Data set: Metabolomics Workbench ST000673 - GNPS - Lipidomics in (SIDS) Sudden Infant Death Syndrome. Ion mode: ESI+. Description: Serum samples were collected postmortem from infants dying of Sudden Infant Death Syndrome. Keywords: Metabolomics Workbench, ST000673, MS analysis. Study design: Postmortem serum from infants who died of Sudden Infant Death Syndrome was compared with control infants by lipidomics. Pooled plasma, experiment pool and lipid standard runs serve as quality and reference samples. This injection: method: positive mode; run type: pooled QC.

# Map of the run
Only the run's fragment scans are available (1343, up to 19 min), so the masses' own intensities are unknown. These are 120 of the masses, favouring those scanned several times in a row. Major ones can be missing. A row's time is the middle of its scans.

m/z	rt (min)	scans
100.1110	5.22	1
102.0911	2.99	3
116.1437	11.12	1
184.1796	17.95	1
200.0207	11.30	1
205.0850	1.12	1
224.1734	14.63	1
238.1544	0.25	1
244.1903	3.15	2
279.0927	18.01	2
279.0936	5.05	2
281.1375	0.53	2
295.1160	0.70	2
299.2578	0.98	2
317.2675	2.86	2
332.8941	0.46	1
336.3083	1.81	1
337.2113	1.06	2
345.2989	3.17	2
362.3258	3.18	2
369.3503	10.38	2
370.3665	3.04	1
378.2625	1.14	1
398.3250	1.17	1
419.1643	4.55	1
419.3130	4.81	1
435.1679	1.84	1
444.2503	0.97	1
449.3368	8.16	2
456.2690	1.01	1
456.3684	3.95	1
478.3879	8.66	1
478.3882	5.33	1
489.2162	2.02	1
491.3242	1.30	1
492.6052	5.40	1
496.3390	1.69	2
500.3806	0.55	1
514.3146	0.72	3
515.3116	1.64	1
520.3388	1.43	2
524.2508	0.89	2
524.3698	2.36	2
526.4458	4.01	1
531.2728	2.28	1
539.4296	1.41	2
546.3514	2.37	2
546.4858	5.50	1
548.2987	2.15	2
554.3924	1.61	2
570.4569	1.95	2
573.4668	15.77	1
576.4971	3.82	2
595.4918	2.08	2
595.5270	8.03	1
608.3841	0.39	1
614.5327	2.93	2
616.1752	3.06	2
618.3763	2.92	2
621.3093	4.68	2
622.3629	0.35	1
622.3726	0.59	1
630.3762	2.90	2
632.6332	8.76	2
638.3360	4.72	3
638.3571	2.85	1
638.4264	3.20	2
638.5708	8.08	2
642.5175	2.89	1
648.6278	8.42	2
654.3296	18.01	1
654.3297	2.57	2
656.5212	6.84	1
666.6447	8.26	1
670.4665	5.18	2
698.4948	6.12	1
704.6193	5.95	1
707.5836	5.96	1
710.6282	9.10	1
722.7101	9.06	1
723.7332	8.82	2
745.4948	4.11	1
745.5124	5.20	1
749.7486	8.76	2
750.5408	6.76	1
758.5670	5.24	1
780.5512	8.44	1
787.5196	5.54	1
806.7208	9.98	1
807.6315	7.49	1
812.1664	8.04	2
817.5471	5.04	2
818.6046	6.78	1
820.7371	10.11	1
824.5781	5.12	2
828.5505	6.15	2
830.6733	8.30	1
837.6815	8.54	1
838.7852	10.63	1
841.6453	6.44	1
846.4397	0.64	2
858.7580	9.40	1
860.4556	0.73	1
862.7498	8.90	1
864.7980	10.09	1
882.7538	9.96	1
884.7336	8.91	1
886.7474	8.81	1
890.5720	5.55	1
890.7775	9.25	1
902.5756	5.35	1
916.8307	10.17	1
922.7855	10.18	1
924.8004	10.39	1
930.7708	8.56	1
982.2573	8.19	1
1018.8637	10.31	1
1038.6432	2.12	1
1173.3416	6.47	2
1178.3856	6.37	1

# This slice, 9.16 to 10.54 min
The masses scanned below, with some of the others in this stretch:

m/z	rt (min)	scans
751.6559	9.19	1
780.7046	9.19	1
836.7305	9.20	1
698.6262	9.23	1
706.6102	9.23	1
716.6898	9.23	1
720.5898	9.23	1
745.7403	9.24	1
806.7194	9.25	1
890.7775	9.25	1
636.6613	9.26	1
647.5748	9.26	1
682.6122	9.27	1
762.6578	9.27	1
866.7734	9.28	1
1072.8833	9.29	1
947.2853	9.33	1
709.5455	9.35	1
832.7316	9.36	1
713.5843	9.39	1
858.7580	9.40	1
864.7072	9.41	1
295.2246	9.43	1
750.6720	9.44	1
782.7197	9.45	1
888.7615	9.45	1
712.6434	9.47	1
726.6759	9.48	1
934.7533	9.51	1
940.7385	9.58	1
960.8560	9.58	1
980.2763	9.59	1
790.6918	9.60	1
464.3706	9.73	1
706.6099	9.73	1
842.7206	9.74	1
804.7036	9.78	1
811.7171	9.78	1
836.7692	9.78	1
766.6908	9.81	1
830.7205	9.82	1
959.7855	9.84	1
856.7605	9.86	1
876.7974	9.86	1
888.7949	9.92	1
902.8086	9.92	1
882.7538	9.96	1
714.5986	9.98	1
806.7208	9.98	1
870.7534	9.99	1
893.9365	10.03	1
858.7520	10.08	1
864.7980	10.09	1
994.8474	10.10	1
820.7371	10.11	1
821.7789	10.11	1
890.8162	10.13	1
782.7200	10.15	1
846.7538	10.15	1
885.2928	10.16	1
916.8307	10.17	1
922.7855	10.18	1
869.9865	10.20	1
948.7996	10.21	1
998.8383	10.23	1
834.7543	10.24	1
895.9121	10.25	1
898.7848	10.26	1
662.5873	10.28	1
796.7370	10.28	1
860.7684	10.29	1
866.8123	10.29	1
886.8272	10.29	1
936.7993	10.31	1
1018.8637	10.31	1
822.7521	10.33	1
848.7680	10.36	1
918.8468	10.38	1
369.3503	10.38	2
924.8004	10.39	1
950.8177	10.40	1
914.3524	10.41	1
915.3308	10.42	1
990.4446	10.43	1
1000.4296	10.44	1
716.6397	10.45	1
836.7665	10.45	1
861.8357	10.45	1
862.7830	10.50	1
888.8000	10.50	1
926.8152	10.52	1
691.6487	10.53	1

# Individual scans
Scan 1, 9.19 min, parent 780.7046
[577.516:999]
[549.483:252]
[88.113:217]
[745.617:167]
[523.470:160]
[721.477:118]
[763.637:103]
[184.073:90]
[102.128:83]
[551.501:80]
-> Best ion formula, uncertain: C48H94NO6+.
Fragment ions: 577.516 = C37H69O4+ | 551.501 = C35H67O4+ | 523.470 = C33H63O4+

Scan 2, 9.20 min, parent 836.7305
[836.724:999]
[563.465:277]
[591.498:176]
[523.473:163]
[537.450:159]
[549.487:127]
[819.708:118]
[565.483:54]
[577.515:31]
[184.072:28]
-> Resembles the [M+NH4]+ spectrum of TG 47:1 (m/z 808.7389); the precursor differs by +CO. 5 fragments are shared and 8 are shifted. That gives C51H94O7 ([M+NH4]+). The scaffold is a hypothesis.
Fragment ions: 836.724 = C51H98NO7+ precursor | 819.708 = C51H95O7+ (NH3 lost) | 591.498 = C37H67O5+ | 577.515 = C37H69O4+ | 565.483 = C35H65O5+ | 563.465 = C35H63O5+ | 549.487 = C35H65O4+ | 537.450 = C33H61O5+ | 523.473 = C33H63O4+

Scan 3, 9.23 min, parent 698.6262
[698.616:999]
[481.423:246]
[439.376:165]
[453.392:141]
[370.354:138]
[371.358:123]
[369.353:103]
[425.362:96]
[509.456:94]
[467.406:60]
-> Level 3: TG 39:0 | C42H80O6 | [M+NH4]+.
Fragment ions: 509.456 = C32H61O4+ (C10H23NO2 lost) | 481.423 = C30H57O4+ | 453.392 = C28H53O4+ | 439.376 = C27H51O4+ | 425.362 = C26H49O4+ | 369.353 = C27H45+

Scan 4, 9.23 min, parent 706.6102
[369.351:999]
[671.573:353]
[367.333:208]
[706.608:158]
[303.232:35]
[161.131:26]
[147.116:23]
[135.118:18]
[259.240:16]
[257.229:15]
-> [M+NH4]+ of CE 20:4;O, C47H76O3. Estimated probability 0.99.
Fragment ions: 706.608 = C47H80NO3+ precursor | 671.573 = C47H75O2+ (H2O + NH3 lost) | 369.351 = C27H45+

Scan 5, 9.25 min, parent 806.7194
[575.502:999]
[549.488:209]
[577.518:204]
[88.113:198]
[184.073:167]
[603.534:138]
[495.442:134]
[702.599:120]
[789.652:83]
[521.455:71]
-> Ion formula C50H96NO6+; adduct and structure open. Estimated probability 0.98. Class: Glycerolipids.
Fragment ions: 603.534 = C39H71O4+ | 577.518 = C37H69O4+ | 575.502 = C37H67O4+ | 549.488 = C35H65O4+ | 521.455 = C33H61O4+ | 495.442 = C31H59O4+

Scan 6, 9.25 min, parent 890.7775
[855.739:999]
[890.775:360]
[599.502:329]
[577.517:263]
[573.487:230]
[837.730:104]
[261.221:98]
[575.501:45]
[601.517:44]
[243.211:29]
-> Ion C55H104NO7+, likely [M+NH4]+ of C55H100O7; structure open. Estimated probability 0.99.
Fragment ions: 890.775 = C55H104NO7+ precursor | 855.739 = C55H99O6+ (H2O + NH3 lost) | 837.730 = C55H97O5+ (2 H2O + NH3 lost) | 601.517 = C39H69O4+ | 577.517 = C37H69O4+ | 575.501 = C37H67O4+ | 573.487 = C37H65O4+ | 261.221 = C18H29O+

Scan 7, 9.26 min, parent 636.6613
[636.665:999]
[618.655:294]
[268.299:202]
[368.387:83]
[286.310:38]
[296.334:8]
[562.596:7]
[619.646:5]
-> Ion formula C42H86NO2+; adduct and structure open. Estimated probability 1.00.
Fragment ions: 636.665 = C42H86NO2+ precursor | 618.655 = C42H84NO+ (H2O lost) | 368.387 = C24H50NO+ | 286.310 = C18H40NO+ | 268.299 = C18H38N+

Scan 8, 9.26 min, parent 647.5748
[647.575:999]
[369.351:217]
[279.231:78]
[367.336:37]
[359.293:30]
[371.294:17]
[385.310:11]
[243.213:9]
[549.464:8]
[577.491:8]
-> A weak lead: CE 18:3, C45H74O2, [M+H]+. Estimated probability 0.51.
Fragment ions: 647.575 = C45H75O2+ precursor | 385.310 = C26H41O2+ | 371.294 = C25H39O2+ | 369.351 = C27H45+ | 367.336 = C27H43+ | 359.293 = C24H39O2+ | 279.231 = C18H31O2+

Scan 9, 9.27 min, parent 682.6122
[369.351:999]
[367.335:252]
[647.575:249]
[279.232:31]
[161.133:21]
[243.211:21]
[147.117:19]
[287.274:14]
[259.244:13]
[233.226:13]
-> Ion formula C45H80NO3+; adduct and structure open. Estimated probability 1.00.
Fragment ions: 647.575 = C45H75O2+ (H2O + NH3 lost) | 369.351 = C27H45+ | 367.335 = C27H43+

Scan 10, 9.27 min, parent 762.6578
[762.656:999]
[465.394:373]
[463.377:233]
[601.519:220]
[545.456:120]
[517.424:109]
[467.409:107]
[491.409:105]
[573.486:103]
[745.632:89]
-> Lipid: TG 44:3 (C47H84O6, [M+NH4]+).
Fragment ions: 762.656 = C47H88NO6+ precursor | 745.632 = C47H85O6+ (NH3 lost) | 601.519 = C39H69O4+ (C8H19NO2 lost) | 573.486 = C37H65O4+ (C10H23NO2 lost) | 545.456 = C35H61O4+ | 517.424 = C33H57O4+ | 491.409 = C31H55O4+ | 467.409 = C29H55O4+ | 465.394 = C29H53O4+ | 463.377 = C29H51O4+

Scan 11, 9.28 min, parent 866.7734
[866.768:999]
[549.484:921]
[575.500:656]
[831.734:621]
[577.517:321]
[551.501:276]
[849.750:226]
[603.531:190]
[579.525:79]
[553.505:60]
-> Neutral losses: NH3 to 849.750, H2O + NH3 to 831.734. No confident formula. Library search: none.

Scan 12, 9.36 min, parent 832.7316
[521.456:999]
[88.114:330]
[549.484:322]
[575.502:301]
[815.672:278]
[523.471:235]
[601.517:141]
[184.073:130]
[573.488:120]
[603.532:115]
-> Ion C52H98NO6+, likely [M+NH4]+ of C52H94O6; structure open. A better scan would help confirm this. Estimated probability 0.84.
Fragment ions: 603.532 = C39H71O4+ | 601.517 = C39H69O4+ | 575.502 = C37H67O4+ | 573.488 = C37H65O4+ | 549.484 = C35H65O4+ | 523.471 = C33H63O4+ | 521.456 = C33H61O4+

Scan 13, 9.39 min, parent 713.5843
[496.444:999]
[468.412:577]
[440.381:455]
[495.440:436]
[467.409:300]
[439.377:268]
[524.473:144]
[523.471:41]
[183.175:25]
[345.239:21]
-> Best ion formula, uncertain: C47H78NaO3+. This ion alone may not settle the call. Some main peaks are unassigned, so the spectrum may be mixed.

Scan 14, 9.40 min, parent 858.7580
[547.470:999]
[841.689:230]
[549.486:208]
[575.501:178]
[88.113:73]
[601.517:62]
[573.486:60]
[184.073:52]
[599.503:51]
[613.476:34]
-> Ion C54H100NO6+, likely [M+NH4]+ of C54H96O6; structure open. Estimated probability 0.99. Class: Glycerolipids.
Fragment ions: 601.517 = C39H69O4+ | 599.503 = C39H67O4+ | 575.501 = C37H67O4+ | 573.486 = C37H65O4+ | 549.486 = C35H65O4+ | 547.470 = C35H63O4+

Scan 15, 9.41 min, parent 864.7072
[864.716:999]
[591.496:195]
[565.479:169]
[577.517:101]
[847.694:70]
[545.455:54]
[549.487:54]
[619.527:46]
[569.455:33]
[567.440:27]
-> [M+NH4]+ of C55H90O6. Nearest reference: TG 52:8; the fit is partial.
Fragment ions: 864.716 = C55H94NO6+ precursor | 591.496 = C37H67O5+ | 577.517 = C37H69O4+ | 565.479 = C35H65O5+

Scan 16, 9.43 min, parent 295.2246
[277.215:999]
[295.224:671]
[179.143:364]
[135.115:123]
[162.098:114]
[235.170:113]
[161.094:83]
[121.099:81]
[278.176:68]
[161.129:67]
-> Neutral losses: H2O to 277.215. Tentative formulas, best first: C18H31O3+, score 0.82. If right, neutral C18H30O3, [M+H]+. If C18H31O3+: assigned product ions: 277.215 C18H29O2+, 235.170 C15H23O2+, 179.143 C12H19O+. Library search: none.

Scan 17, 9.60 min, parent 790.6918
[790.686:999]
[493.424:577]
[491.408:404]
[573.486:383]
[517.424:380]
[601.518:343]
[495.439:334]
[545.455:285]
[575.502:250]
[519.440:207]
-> [M+NH4]+ of TG 46:3, C49H88O6 (rule-based lipid annotation).
Fragment ions: 790.686 = C49H92NO6+ precursor | 601.518 = C39H69O4+ (C10H23NO2 lost) | 575.502 = C37H67O4+ | 573.486 = C37H65O4+ | 545.455 = C35H61O4+ | 519.440 = C33H59O4+ | 517.424 = C33H57O4+ | 495.439 = C31H59O4+ | 493.424 = C31H57O4+ | 491.408 = C31H55O4+

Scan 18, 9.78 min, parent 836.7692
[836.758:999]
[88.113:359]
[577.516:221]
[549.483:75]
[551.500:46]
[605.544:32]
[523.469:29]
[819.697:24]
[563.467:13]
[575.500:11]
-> Best ion formula, uncertain: C52H102NO6+. A better scan would help confirm this.

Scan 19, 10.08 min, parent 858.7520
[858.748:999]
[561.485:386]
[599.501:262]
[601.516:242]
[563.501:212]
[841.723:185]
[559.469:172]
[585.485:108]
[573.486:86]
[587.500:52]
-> [M+NH4]+ of TG 51:4, C54H96O6 (rule-based lipid annotation).
Fragment ions: 858.748 = C54H100NO6+ precursor | 841.723 = C54H97O6+ (NH3 lost) | 601.516 = C39H69O4+ | 599.501 = C39H67O4+ | 585.485 = C38H65O4+ | 573.486 = C37H65O4+ | 563.501 = C36H67O4+ | 561.485 = C36H65O4+ | 559.469 = C36H63O4+

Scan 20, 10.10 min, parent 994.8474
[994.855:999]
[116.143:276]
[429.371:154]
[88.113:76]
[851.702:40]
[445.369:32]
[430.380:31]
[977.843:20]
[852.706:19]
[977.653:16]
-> By mass alone: 116.143 C7H18N+, 88.113 C5H14N+. No confident formula. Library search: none.

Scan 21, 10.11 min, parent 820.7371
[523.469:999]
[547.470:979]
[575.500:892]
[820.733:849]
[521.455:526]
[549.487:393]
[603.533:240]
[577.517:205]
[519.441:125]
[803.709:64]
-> [M+NH4]+ of TG 48:2, C51H94O6 (rule-based lipid annotation).
Fragment ions: 820.733 = C51H98NO6+ precursor | 803.709 = C51H95O6+ (NH3 lost) | 603.533 = C39H71O4+ | 577.517 = C37H69O4+ | 575.500 = C37H67O4+ | 549.487 = C35H65O4+ | 547.470 = C35H63O4+ | 523.469 = C33H63O4+ | 521.455 = C33H61O4+ | 519.441 = C33H59O4+

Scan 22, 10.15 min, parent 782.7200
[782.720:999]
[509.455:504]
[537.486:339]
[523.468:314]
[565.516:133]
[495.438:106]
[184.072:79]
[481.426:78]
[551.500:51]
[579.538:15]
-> Lipid: TG 45:0 (C48H92O6, [M+NH4]+).
Fragment ions: 782.720 = C48H96NO6+ precursor | 565.516 = C36H69O4+ | 551.500 = C35H67O4+ | 537.486 = C34H65O4+ | 509.455 = C32H61O4+ | 495.438 = C31H59O4+ | 481.426 = C30H57O4+

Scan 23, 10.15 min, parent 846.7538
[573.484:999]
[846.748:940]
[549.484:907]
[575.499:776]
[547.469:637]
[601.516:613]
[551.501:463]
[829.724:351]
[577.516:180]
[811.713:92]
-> Level 3: TG 50:3 | C53H96O6 | [M+NH4]+.
Fragment ions: 846.748 = C53H100NO6+ precursor | 829.724 = C53H97O6+ (NH3 lost) | 811.713 = C53H95O5+ (H2O + NH3 lost) | 601.516 = C39H69O4+ | 577.516 = C37H69O4+ | 551.501 = C35H67O4+ | 547.469 = C35H63O4+

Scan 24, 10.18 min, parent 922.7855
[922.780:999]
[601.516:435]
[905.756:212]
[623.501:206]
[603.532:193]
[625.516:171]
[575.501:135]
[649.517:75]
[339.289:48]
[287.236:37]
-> Lipid: TG 56:7 (C59H100O6, [M+NH4]+).
Fragment ions: 922.780 = C59H104NO6+ precursor | 905.756 = C59H101O6+ (NH3 lost) | 649.517 = C43H69O4+ | 625.516 = C41H69O4+ | 623.501 = C41H67O4+ | 603.532 = C39H71O4+ | 601.516 = C39H69O4+ | 575.501 = C37H67O4+ | 339.289 = C21H39O3+ | 287.236 = C20H31O+

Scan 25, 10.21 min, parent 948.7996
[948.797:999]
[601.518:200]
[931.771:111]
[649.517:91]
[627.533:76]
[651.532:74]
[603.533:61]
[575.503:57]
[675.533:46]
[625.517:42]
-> [M+NH4]+ of TG 58:8, C61H102O6 (rule-based lipid annotation).
Fragment ions: 948.797 = C61H106NO6+ precursor | 931.771 = C61H103O6+ (NH3 lost) | 675.533 = C45H71O4+ | 651.532 = C43H71O4+ | 649.517 = C43H69O4+ | 627.533 = C41H71O4+ | 625.517 = C41H69O4+ | 603.533 = C39H71O4+ | 601.518 = C39H69O4+ | 575.503 = C37H67O4+

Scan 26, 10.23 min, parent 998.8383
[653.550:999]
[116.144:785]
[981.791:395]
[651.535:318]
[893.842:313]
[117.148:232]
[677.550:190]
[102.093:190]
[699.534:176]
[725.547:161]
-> By mass alone: 116.144 C7H18N+. No confident formula. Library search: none.

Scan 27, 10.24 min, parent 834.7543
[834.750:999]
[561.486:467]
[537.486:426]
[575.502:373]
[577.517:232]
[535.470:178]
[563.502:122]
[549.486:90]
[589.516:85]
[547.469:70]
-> [M+NH4]+ of TG 49:2, C52H96O6 (rule-based lipid annotation).
Fragment ions: 834.750 = C52H100NO6+ precursor | 589.516 = C38H69O4+ | 577.517 = C37H69O4+ | 575.502 = C37H67O4+ | 563.502 = C36H67O4+ | 561.486 = C36H65O4+ | 549.486 = C35H65O4+ | 547.469 = C35H63O4+ | 537.486 = C34H65O4+ | 535.470 = C34H63O4+

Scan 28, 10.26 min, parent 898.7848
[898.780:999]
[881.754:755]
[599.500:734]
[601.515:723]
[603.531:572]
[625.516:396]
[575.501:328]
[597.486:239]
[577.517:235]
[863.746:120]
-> triacylglycerol; TG 54:5; C57H100O6; [M+NH4]+.
Fragment ions: 898.780 = C57H104NO6+ precursor | 881.754 = C57H101O6+ (NH3 lost) | 863.746 = C57H99O5+ (H2O + NH3 lost) | 625.516 = C41H69O4+ | 603.531 = C39H71O4+ | 599.500 = C39H67O4+ | 597.486 = C39H65O4+ | 577.517 = C37H69O4+ | 575.501 = C37H67O4+

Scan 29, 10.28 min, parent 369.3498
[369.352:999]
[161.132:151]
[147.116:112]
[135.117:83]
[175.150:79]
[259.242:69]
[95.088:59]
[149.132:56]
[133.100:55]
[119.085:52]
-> Ion formula C27H45+; adduct and structure open. Estimated probability 1.00.
Fragment ions: 369.352 = C27H45+ precursor | 259.242 = C19H31+ (C8H14 lost) | 161.132 = C12H17+ | 149.132 = C11H17+ | 147.116 = C11H15+ | 135.117 = C10H15+ | 133.100 = C10H13+ | 119.085 = C9H11+

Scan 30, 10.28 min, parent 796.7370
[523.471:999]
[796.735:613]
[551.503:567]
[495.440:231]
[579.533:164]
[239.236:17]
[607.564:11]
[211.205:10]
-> [M+NH4]+ of TG 46:0, C49H94O6 (rule-based lipid annotation).
Fragment ions: 796.735 = C49H98NO6+ precursor | 579.533 = C37H71O4+ | 551.503 = C35H67O4+ | 523.471 = C33H63O4+ | 495.440 = C31H59O4+

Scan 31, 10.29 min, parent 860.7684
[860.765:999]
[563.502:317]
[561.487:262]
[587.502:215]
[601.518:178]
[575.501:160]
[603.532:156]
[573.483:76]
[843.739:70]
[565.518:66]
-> Lipid: TG 51:3 (C54H98O6, [M+NH4]+).
Fragment ions: 860.765 = C54H102NO6+ precursor | 843.739 = C54H99O6+ (NH3 lost) | 603.532 = C39H71O4+ | 601.518 = C39H69O4+ | 587.502 = C38H67O4+ | 575.501 = C37H67O4+ | 565.518 = C36H69O4+ | 563.502 = C36H67O4+ | 561.487 = C36H65O4+

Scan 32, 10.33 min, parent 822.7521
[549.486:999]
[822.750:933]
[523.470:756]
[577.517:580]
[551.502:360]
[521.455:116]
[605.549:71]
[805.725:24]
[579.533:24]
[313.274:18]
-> Lipid: TG 48:1 (C51H96O6, [M+NH4]+).
Fragment ions: 822.750 = C51H100NO6+ precursor | 605.549 = C39H73O4+ | 577.517 = C37H69O4+ | 551.502 = C35H67O4+ | 549.486 = C35H65O4+ | 523.470 = C33H63O4+ | 521.455 = C33H61O4+

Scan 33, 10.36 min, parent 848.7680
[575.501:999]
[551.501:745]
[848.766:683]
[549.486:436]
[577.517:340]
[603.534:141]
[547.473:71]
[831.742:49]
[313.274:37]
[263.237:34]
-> triacylglycerol; TG 50:2; C53H98O6; [M+NH4]+.
Fragment ions: 848.766 = C53H102NO6+ precursor | 831.742 = C53H99O6+ (NH3 lost) | 603.534 = C39H71O4+ | 577.517 = C37H69O4+ | 575.501 = C37H67O4+ | 551.501 = C35H67O4+ | 549.486 = C35H65O4+ | 547.473 = C35H63O4+

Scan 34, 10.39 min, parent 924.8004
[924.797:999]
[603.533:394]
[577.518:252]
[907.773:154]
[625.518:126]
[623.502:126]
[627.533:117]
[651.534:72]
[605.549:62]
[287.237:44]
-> Level 3: TG 56:6 | C59H102O6 | [M+NH4]+.
Fragment ions: 924.797 = C59H106NO6+ precursor | 907.773 = C59H103O6+ (NH3 lost) | 651.534 = C43H71O4+ | 627.533 = C41H71O4+ | 625.518 = C41H69O4+ | 623.502 = C41H67O4+ | 605.549 = C39H73O4+ | 603.533 = C39H71O4+ | 577.518 = C37H69O4+ | 287.237 = C20H31O+

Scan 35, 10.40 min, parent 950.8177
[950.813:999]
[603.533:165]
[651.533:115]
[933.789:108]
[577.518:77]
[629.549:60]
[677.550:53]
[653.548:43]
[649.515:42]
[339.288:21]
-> triacylglycerol; TG 58:7; C61H104O6; [M+NH4]+.
Fragment ions: 950.813 = C61H108NO6+ precursor | 933.789 = C61H105O6+ (NH3 lost) | 677.550 = C45H73O4+ | 653.548 = C43H73O4+ | 651.533 = C43H71O4+ | 649.515 = C43H69O4+ | 629.549 = C41H73O4+ | 603.533 = C39H71O4+ | 577.518 = C37H69O4+ | 339.288 = C21H39O3+

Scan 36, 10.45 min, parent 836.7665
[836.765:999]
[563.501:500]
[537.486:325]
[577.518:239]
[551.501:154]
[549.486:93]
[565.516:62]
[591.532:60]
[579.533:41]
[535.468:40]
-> Lipid: TG 49:1 (C52H98O6, [M+NH4]+).
Fragment ions: 836.765 = C52H102NO6+ precursor | 591.532 = C38H71O4+ | 579.533 = C37H71O4+ | 577.518 = C37H69O4+ | 565.516 = C36H69O4+ | 563.501 = C36H67O4+ | 551.501 = C35H67O4+ | 549.486 = C35H65O4+ | 537.486 = C34H65O4+

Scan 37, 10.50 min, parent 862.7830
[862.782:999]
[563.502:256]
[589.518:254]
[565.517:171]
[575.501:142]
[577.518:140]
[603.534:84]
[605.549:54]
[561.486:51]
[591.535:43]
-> [M+NH4]+ of TG 51:2, C54H100O6 (rule-based lipid annotation).
Fragment ions: 862.782 = C54H104NO6+ precursor | 605.549 = C39H73O4+ | 603.534 = C39H71O4+ | 591.535 = C38H71O4+ | 589.518 = C38H69O4+ | 577.518 = C37H69O4+ | 575.501 = C37H67O4+ | 565.517 = C36H69O4+ | 563.502 = C36H67O4+ | 561.486 = C36H65O4+

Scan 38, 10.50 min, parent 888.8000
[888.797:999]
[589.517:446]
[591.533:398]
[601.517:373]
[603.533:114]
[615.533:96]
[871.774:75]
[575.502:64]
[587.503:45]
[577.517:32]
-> [M+NH4]+ of TG 53:3, C56H102O6 (rule-based lipid annotation).
Fragment ions: 888.797 = C56H106NO6+ precursor | 871.774 = C56H103O6+ (NH3 lost) | 615.533 = C40H71O4+ | 603.533 = C39H71O4+ | 601.517 = C39H69O4+ | 591.533 = C38H71O4+ | 589.517 = C38H69O4+ | 587.503 = C38H67O4+ | 577.517 = C37H69O4+ | 575.502 = C37H67O4+

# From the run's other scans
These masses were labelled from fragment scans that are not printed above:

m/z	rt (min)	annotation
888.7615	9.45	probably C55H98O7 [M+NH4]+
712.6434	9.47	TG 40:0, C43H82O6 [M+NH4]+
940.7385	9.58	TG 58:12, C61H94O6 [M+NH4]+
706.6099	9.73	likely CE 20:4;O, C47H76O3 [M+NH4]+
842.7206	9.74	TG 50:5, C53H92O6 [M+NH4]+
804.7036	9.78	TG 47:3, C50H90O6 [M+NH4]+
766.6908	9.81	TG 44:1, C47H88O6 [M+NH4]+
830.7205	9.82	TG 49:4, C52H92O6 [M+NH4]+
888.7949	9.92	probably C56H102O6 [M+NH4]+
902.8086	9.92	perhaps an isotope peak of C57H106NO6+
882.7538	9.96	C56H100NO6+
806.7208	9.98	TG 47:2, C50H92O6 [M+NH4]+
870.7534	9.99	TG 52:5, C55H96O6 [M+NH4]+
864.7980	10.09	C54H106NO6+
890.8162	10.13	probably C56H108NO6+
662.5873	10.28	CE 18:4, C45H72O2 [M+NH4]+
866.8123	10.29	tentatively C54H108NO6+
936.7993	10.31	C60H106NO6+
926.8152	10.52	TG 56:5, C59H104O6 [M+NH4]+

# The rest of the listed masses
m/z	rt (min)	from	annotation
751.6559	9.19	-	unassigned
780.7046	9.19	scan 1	tentatively C48H94NO6+
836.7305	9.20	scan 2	probably C51H94O7 [M+NH4]+
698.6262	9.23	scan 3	TG 39:0, C42H80O6 [M+NH4]+
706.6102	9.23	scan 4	CE 20:4;O, C47H76O3 [M+NH4]+
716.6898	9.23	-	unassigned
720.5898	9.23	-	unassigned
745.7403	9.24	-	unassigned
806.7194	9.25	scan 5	C50H96NO6+
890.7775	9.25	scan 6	probably C55H100O7 [M+NH4]+
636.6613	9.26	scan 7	C42H86NO2+
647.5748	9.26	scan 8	tentatively CE 18:3, C45H74O2 [M+H]+
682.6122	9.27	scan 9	C45H80NO3+
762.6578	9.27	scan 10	TG 44:3, C47H84O6 [M+NH4]+
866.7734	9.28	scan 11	unassigned
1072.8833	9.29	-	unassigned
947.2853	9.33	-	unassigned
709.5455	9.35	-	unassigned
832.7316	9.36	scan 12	probably C52H94O6 [M+NH4]+
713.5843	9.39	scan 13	tentatively C47H78NaO3+ (the spectrum may be mixed)
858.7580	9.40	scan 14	probably C54H96O6 [M+NH4]+
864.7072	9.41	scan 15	tentatively TG 52:8 or an isomer, C55H90O6 [M+NH4]+
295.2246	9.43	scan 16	unassigned
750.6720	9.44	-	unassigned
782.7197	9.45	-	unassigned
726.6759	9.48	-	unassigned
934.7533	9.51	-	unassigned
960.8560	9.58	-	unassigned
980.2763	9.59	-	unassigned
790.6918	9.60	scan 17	TG 46:3, C49H88O6 [M+NH4]+
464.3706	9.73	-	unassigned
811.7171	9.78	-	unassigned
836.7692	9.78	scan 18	tentatively C52H102NO6+
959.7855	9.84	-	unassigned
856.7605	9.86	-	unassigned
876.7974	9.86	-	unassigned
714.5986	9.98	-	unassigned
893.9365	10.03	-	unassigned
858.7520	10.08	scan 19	TG 51:4, C54H96O6 [M+NH4]+
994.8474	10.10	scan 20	unassigned
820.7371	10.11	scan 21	TG 48:2, C51H94O6 [M+NH4]+
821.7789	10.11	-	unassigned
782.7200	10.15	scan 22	TG 45:0, C48H92O6 [M+NH4]+
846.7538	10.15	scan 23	TG 50:3, C53H96O6 [M+NH4]+
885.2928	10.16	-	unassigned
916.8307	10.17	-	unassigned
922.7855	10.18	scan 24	TG 56:7, C59H100O6 [M+NH4]+
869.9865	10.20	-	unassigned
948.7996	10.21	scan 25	TG 58:8, C61H102O6 [M+NH4]+
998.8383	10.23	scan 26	unassigned
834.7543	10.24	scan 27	TG 49:2, C52H96O6 [M+NH4]+
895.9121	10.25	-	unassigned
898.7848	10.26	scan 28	TG 54:5, C57H100O6 [M+NH4]+
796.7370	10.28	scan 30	TG 46:0, C49H94O6 [M+NH4]+
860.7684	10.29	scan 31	TG 51:3, C54H98O6 [M+NH4]+
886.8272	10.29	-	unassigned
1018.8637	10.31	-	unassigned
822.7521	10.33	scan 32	TG 48:1, C51H96O6 [M+NH4]+
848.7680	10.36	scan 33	TG 50:2, C53H98O6 [M+NH4]+
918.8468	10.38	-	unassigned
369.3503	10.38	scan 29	C27H45+
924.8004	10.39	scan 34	TG 56:6, C59H102O6 [M+NH4]+
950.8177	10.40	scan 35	TG 58:7, C61H104O6 [M+NH4]+
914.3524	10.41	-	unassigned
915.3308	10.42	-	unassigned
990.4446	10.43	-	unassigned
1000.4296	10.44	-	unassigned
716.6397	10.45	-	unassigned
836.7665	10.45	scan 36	TG 49:1, C52H98O6 [M+NH4]+
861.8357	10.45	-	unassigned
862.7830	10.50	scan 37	TG 51:2, C54H100O6 [M+NH4]+
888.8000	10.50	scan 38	TG 53:3, C56H102O6 [M+NH4]+
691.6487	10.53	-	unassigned